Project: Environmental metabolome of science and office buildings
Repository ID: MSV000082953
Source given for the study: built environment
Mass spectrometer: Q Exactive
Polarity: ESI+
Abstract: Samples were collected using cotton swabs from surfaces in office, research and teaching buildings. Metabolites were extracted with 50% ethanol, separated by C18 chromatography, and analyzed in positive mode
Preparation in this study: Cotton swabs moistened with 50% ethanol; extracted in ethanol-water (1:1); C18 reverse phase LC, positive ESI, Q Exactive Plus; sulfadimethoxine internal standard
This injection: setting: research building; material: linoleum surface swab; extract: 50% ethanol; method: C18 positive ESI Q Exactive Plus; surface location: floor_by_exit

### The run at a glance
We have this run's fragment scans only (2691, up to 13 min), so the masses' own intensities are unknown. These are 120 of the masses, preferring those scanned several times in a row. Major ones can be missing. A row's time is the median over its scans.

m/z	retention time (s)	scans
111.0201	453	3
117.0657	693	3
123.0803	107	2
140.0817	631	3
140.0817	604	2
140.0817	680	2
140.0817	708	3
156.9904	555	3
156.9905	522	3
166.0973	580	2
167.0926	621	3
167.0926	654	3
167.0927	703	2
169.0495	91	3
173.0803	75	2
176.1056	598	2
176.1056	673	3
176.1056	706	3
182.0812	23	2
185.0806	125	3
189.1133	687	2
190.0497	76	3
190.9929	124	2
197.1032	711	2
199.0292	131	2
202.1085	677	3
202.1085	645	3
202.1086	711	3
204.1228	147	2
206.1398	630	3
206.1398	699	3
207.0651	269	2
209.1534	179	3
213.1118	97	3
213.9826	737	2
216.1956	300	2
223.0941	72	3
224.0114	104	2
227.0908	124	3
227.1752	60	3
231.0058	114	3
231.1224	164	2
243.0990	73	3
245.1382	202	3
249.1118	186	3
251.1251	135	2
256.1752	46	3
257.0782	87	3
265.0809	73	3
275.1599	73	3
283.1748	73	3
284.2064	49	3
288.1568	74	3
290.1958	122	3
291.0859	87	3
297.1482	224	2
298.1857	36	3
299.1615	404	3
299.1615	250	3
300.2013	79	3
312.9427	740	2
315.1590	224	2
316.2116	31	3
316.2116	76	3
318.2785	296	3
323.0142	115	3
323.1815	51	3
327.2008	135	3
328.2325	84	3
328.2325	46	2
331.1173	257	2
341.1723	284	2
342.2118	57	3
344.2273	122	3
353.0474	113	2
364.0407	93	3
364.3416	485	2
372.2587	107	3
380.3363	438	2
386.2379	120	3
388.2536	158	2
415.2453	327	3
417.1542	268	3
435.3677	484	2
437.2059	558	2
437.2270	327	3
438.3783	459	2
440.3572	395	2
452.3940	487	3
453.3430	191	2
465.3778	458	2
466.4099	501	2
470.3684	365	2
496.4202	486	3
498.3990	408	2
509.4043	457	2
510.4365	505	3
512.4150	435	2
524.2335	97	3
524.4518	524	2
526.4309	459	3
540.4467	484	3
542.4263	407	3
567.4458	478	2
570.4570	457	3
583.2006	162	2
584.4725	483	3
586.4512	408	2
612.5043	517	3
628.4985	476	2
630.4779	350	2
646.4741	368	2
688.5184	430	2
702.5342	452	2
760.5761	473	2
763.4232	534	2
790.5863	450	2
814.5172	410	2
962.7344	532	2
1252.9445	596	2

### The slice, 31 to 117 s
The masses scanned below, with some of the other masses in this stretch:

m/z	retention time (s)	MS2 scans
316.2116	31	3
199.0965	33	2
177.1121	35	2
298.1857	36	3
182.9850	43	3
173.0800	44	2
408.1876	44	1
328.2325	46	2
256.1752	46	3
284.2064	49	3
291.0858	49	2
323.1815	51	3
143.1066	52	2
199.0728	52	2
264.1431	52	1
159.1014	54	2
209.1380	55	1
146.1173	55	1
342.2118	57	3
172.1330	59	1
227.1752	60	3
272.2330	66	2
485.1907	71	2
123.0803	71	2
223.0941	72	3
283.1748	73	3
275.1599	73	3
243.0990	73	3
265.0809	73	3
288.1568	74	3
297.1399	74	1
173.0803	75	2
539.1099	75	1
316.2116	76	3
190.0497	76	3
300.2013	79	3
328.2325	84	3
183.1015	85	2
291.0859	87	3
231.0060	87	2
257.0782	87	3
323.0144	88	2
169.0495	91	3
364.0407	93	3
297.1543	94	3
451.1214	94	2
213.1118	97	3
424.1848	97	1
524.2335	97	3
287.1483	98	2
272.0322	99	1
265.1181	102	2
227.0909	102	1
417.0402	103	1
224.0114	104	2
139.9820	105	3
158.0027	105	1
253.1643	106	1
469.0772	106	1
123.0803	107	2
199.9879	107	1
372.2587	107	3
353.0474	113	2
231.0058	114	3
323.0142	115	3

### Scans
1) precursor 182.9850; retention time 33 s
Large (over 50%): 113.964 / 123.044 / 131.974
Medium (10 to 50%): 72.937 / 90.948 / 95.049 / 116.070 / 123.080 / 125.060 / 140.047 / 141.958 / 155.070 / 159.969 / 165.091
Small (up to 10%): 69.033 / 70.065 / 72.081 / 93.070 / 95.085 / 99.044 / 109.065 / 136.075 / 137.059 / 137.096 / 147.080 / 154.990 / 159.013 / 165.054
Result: Reads as iron adduct ion (FeC5H7N2O2+). (p = 0.88)

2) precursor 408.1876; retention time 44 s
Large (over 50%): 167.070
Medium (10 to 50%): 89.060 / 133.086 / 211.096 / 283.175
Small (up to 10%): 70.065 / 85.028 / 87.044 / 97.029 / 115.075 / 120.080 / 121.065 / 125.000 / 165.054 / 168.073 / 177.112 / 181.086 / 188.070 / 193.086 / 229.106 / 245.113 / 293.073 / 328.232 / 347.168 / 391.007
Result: C17H30NO10+; most likely C17H26O10 as [M+NH4]+. No structure assigned. (p = 0.94).
Peaks:
  89.060 C4H9O2+
  115.075 C6H11O2+
  167.070 C9H11O3+
  193.086 C11H13O3+
  211.096 C11H15O4+ loss of C6H15NO6
  229.106 C11H17O5+ loss of C6H13NO5
  283.175 C12H27O7+ loss of C5H3NO3
Possible structures for C17H26O10 [M+NH4]+ (probability):
  COc1cc(CC(O)CO)cc(OC)c1OC1OC(CO)C(O)C(O)C1O (52%)
  Todatriol glucoside, COc1cc(CC(O)COC2OC(CO)C(O)C(O)C2O)cc(O)c1OC (10%)
  COc1cc(CC(O)COC2OC(CO)C(O)C(O)C2O)cc(OC)c1O (6%)
  none of these (32%)

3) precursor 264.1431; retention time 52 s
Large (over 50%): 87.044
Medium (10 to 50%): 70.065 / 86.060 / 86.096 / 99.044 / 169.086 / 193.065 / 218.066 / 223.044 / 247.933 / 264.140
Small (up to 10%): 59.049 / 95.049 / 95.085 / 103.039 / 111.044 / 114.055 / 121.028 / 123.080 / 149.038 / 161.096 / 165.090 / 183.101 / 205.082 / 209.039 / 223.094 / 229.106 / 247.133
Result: Low-mass fragments fit 123.080 C8H11O+, 114.055 C5H8NO2+, 103.039 C4H7O3+, 99.044 C5H7O2+, 95.085 C7H11+, 95.049 C6H7O+, 87.044 C4H7O2+, 86.096 C5H12N+, 86.060 C4H8NO+, 70.065 C4H8N+, 59.049 C3H7O+. Candidate ion formulas, none certain: C11H22NO6+, score 0.14. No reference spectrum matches.

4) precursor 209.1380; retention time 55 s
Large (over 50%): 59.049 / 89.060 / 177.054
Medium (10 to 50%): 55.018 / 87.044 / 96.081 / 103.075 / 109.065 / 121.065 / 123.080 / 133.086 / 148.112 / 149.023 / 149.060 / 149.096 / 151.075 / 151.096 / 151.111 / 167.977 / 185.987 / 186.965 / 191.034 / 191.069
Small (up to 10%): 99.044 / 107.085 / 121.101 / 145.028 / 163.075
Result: C9H21O5+; most likely C9H20O5 as [M+H]+. No structure assigned. (p = 0.97).
Peaks:
  55.018 C3H3O+
  59.049 C3H7O+ loss of C6H14O4
  87.044 C4H7O2+
  89.060 C4H9O2+ loss of C5H12O3
  99.044 C5H7O2+
  103.075 C5H11O2+ loss of C4H10O3
  107.085 C8H11+
  109.065 C7H9O+
  121.065 C8H9O+
  123.080 C8H11O+
  151.096 C6H15O4+ loss of C3H6O
Possible structures for C9H20O5 [M+H]+ (probability):
  COCCOCCOCCOCCO (14%)
  3-[2-[2-(2-hydroxyethoxy)ethoxy]ethoxy]propan-1-ol, OCCCOCCOCCOCCO (in silico) (3%)
  none of these (83%)

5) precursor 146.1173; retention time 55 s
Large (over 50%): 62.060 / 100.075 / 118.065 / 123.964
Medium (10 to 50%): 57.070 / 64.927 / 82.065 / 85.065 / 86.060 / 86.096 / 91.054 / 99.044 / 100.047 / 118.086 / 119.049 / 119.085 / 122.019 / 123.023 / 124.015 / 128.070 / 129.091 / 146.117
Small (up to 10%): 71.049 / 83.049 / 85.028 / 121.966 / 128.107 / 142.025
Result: Composition C7H16NO2+; not identified further.

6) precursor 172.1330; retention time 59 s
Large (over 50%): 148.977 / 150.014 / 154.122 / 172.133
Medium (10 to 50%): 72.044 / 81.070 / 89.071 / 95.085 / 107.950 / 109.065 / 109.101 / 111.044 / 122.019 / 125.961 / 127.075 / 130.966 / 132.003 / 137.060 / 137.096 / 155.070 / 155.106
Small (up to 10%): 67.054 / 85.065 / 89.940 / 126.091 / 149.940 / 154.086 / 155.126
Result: Tentative composition C9H18NO2+. Possibly formed in the source.

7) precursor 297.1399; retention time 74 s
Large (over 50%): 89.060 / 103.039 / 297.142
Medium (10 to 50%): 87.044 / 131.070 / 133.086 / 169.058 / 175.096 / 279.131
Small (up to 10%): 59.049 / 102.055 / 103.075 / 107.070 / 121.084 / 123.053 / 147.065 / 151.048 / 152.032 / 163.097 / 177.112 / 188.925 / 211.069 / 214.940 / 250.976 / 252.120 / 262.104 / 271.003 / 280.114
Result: Neutral losses: NH3 to 280.114. Low-mass fragments fit 103.075 C5H11O2+, 102.055 C4H8NO2+, 89.060 C4H9O2+, 87.044 C4H7O2+, 59.049 C3H7O+. Candidate ion formulas, none certain: C9H21N4O7+, score 0.20. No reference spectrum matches.

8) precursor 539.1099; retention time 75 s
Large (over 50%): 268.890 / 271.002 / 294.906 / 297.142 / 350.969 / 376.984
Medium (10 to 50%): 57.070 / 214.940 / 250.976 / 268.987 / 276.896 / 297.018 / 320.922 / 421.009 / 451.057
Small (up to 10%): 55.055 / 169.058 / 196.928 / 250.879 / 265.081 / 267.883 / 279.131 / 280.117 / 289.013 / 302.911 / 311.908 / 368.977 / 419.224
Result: Low-mass fragments fit 57.070 C4H9+, 55.055 C4H7+. No formula scored well. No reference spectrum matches.

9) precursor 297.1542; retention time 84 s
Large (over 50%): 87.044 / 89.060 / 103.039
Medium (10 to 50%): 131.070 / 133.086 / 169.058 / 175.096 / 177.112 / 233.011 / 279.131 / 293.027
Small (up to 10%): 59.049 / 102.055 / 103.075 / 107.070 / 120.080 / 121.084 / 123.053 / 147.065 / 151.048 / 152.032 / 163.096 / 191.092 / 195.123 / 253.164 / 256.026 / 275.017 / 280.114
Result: Reads as magnesium adduct ion (MgC17H23NO2+). (p = 0.78)

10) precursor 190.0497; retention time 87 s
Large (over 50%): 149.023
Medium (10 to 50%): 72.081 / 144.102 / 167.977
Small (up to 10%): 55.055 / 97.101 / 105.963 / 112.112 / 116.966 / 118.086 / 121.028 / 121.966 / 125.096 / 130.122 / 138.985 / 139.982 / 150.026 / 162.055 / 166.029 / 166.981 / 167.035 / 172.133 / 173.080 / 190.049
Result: Composition C10H8NO3+; not identified further. Another ion of the same compound would help confirm this. (p = 0.98).
Peaks:
  149.023 C8H5O3+ loss of C2H3N
  190.049 C10H8NO3+ (precursor)

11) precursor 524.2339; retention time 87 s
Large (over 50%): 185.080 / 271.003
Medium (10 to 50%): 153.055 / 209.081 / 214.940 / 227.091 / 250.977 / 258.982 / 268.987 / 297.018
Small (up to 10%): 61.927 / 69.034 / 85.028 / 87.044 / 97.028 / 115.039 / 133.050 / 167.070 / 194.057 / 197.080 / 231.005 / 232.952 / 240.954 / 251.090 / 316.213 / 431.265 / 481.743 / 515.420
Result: C22H38NO13+; most likely C22H34O13 as [M+NH4]+. No structure assigned.

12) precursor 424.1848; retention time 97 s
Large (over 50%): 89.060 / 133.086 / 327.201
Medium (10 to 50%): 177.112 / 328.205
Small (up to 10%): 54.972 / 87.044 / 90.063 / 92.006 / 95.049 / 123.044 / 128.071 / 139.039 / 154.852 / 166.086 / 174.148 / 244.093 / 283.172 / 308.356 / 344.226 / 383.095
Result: [M+NH4]+ of C14H30O11S; best candidate, uncertain: O=S(=O)(O)OCCOCCOCCOCCOCCOCCOCCO. (p = 0.68). Likely class: Organic sulfuric acids and derivatives.
Peaks:
  87.044 C4H7O2+
  89.060 C4H9O2+
  177.112 C8H17O4+
  327.201 C14H31O8+ loss of H3NO3S
Possible structures for C14H30O11S [M+NH4]+ (probability):
  O=S(=O)(O)OCCOCCOCCOCCOCCOCCOCCO (68%)
  none of these (32%)

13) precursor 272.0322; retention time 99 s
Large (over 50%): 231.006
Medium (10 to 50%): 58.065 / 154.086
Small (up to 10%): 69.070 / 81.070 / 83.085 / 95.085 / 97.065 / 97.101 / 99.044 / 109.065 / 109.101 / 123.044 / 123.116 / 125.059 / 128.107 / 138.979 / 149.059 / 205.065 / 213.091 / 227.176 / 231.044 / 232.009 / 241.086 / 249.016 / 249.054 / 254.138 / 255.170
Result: Low-mass fragments fit 58.065 C3H8N+. Candidate ion formulas, none certain: C11H11ClNO5+, score 0.12. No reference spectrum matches.

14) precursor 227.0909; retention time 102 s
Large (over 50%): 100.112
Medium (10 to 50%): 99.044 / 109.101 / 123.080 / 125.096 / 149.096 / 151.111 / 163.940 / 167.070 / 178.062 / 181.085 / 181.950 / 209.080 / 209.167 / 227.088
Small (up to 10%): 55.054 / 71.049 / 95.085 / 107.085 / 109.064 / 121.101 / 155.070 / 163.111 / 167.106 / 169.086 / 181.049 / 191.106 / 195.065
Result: C11H15O5+; most likely C11H14O5 as [M+H]+. No structure assigned. (p = 0.77).
Peaks:
  55.054 C4H7+ loss of C7H8O5
  71.049 C4H7O+ loss of C7H8O4
  95.085 C7H11+ loss of C4H4O5
  99.044 C5H7O2+ loss of C6H8O3
  107.085 C8H11+ loss of C3H4O5
  109.064 C7H9O+ loss of C4H6O4
  109.101 C8H13+ loss of C3H2O5
  121.101 C9H13+ loss of C2H2O5
  123.080 C8H11O+ loss of C3H4O4
  125.096 C8H13O+ loss of C3H2O4
  149.096 C10H13O+ loss of CH2O4
  155.070 C8H11O3+ loss of C3H4O2
  167.070 C9H11O3+ loss of C2H4O2
  169.086 C9H13O3+ loss of C2H2O2
  178.062 C10H10O3+•
  181.049 C9H9O4+ loss of C2H6O
  181.085 C10H13O3+ loss of CH2O2
  195.065 C10H11O4+ loss of CH4O
  209.080 C11H13O4+ loss of H2O

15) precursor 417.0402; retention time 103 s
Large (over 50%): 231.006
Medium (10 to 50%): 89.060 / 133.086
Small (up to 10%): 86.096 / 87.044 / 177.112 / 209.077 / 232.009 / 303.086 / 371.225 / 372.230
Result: Low-mass fragments fit 89.060 C4H9O2+. No formula scored well. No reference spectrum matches.

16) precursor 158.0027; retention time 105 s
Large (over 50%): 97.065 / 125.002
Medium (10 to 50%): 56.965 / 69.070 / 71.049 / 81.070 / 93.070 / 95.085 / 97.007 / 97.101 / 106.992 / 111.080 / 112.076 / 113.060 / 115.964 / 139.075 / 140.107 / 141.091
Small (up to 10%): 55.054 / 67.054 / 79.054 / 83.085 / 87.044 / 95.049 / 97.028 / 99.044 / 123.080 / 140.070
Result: Low-mass fragments fit 97.028 C5H5O2+. No formula scored well. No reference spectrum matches.

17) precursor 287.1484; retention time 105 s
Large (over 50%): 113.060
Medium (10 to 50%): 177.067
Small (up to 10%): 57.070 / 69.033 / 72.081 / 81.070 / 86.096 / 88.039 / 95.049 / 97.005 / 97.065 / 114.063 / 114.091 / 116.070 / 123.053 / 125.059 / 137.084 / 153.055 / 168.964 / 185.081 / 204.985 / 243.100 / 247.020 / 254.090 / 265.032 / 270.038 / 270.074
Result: Tentative composition C14H23O6+. A better scan would help confirm this. (p = 0.73).
Peaks:
  69.033 C4H5O+
  113.060 C6H9O2+ loss of C8H14O4
Possible structures for C14H22O6 [M+H]+ (probability):
  C=C(C)C(=O)OCCOCCOCCOC(=O)C(=C)C (33%)
  none of these (67%)

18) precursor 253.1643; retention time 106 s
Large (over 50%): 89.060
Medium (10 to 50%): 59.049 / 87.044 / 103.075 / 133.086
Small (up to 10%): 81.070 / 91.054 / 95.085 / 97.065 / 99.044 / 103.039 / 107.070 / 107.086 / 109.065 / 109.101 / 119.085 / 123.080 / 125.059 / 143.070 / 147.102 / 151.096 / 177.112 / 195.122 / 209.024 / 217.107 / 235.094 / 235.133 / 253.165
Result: C11H25O6+; most likely C11H24O6 as [M+H]+. No structure assigned. (p = 0.97). Likely class: Organooxygen compounds.
Peaks:
  59.049 C3H7O+ loss of C8H18O5
  81.070 C6H9+
  87.044 C4H7O2+
  89.060 C4H9O2+ loss of C7H16O4
  95.085 C7H11+
  99.044 C5H7O2+
  103.039 C4H7O3+
  103.075 C5H11O2+ loss of C6H14O4
  107.070 C4H11O3+ loss of C7H14O3
  109.065 C7H9O+
  123.080 C8H11O+
  125.059 C7H9O2+
  147.102 C7H15O3+ loss of C4H10O3
  151.096 C6H15O4+ loss of C5H10O2
  177.112 C8H17O4+ loss of C3H8O2
  195.122 C8H19O5+ loss of C3H6O
  253.165 C11H25O6+ (precursor)

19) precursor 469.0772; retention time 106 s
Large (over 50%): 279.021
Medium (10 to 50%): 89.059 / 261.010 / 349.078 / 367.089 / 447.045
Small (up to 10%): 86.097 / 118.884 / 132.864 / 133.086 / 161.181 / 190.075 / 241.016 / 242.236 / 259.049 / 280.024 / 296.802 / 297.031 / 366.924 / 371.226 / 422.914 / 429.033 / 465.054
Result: Low-mass fragments fit 89.059 C4H9O2+. No formula scored well. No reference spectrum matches.

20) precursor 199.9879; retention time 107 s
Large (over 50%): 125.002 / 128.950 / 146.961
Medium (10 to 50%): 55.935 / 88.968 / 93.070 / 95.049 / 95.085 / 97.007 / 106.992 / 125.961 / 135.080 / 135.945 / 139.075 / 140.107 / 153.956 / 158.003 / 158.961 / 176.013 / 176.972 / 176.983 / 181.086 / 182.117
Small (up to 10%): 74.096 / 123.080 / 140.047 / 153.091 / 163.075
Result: Reads as iron adduct ion (FeC5H8N2O3+). (p = 0.95)

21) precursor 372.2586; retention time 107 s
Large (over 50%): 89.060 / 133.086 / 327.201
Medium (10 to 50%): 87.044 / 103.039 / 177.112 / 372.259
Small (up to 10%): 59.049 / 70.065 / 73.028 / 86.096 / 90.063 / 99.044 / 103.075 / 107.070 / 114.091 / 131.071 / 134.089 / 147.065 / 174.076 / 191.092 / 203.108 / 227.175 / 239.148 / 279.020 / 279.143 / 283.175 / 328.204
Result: C16H38NO8+; most likely C16H34O8 as [M+NH4]+. No structure assigned. (p = 0.86). Likely class: Organooxygen compounds.
Peaks:
  73.028 C3H5O2+
  87.044 C4H7O2+
  89.060 C4H9O2+
  99.044 C5H7O2+
  103.039 C4H7O3+
  107.070 C4H11O3+
  147.065 C6H11O4+
  174.076 C7H12NO4+
  177.112 C8H17O4+
  239.148 C10H23O6+ loss of C6H15NO2
  283.175 C12H27O7+ loss of C4H11NO
  327.201 C14H31O8+ loss of C2H7N
  372.259 C16H38NO8+ (precursor)

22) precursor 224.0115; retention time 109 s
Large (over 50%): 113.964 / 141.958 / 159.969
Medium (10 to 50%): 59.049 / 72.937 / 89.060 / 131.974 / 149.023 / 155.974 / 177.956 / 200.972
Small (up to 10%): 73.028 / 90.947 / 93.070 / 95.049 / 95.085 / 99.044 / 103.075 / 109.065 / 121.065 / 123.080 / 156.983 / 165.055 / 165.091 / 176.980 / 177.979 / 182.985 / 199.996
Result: Reads as iron adduct ion (FeC7H10N3O2+). (p = 0.86)

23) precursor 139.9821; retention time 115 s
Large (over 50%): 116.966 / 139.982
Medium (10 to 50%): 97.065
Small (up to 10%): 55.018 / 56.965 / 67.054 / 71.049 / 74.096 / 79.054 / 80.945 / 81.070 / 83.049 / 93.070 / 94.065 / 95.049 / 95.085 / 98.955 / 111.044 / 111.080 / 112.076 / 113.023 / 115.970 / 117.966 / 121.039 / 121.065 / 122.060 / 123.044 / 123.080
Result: No formula scored well. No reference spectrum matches.

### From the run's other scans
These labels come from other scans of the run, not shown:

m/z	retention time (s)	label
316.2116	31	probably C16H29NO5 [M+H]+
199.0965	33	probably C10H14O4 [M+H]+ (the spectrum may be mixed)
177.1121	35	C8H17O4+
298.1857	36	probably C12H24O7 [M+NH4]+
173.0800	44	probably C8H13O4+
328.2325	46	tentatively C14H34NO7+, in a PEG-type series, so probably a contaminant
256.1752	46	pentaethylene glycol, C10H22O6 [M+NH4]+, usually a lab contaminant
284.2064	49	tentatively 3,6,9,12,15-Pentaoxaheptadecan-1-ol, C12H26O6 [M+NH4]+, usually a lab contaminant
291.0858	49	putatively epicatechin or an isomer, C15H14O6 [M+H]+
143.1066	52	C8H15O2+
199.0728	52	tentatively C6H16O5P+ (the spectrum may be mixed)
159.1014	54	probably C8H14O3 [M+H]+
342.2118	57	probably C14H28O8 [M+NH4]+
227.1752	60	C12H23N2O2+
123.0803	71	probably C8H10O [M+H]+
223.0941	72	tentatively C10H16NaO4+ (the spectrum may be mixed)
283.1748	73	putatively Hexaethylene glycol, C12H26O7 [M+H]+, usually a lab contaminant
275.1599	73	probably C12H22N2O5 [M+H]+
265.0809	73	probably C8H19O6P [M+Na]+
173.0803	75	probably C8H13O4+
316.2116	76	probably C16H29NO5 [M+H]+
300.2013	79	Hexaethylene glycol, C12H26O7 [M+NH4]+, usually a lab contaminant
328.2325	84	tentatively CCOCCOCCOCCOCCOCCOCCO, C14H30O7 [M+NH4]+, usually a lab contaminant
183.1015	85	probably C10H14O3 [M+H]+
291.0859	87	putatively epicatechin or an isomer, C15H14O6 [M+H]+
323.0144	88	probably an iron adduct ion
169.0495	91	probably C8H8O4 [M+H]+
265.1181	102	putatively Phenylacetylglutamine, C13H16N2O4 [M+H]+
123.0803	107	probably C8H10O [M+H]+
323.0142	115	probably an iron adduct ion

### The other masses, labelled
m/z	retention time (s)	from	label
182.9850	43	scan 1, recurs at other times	probably an iron adduct ion (perhaps background, or a peak's tail)
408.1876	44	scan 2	probably C17H26O10 [M+NH4]+
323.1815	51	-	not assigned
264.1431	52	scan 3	not assigned
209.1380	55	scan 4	probably C9H20O5 [M+H]+
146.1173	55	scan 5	probably C7H16NO2+
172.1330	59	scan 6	tentatively C9H18NO2+
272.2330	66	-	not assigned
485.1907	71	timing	probably [2M+H]+ of the molecule that gives 265.0809 (C8H19O6P)
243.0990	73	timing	probably [M+H]+ of the molecule that gives 265.0809 (C8H19O6P)
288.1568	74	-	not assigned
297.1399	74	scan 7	not assigned
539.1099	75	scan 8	not assigned
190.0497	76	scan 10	probably C10H8NO3+
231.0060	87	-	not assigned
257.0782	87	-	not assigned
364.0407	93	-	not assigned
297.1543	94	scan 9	probably a magnesium adduct ion
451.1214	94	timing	probably [M+2Na-H]+ of the molecule that gives 424.1848 (tentatively O=S(=O)(O)OCCOCCOCCOCCOCCOCCOCCO), usually a lab contaminant
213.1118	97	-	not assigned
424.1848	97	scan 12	tentatively O=S(=O)(O)OCCOCCOCCOCCOCCOCCOCCO, C14H30O11S [M+NH4]+, usually a lab contaminant
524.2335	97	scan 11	probably C22H34O13 [M+NH4]+
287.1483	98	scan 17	tentatively C14H23O6+
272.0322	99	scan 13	not assigned
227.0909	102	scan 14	probably C11H14O5 [M+H]+
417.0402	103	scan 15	not assigned
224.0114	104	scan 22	probably an iron adduct ion
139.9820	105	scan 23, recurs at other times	not assigned (perhaps background, or a peak's tail)
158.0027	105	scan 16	not assigned
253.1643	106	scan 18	probably C11H24O6 [M+H]+
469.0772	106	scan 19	not assigned
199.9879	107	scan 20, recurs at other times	probably an iron adduct ion (perhaps background, or a peak's tail)
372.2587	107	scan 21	probably C16H34O8 [M+NH4]+, in a PEG-type series, so probably a contaminant
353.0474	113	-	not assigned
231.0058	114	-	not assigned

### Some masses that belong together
- At 73 s, 3 masses probably come from one molecule, C8H19O6P: 265.0809 [M+Na]+, 243.0990 [M+H]+ and 485.1907 [2M+H]+.
- At 97 s, 2 masses probably come from one molecule, tentatively O=S(=O)(O)OCCOCCOCCOCCOCCOCCOCCO (C14H30O11S), usually a lab contaminant: 424.1848 [M+NH4]+ and 451.1214 [M+2Na-H]+.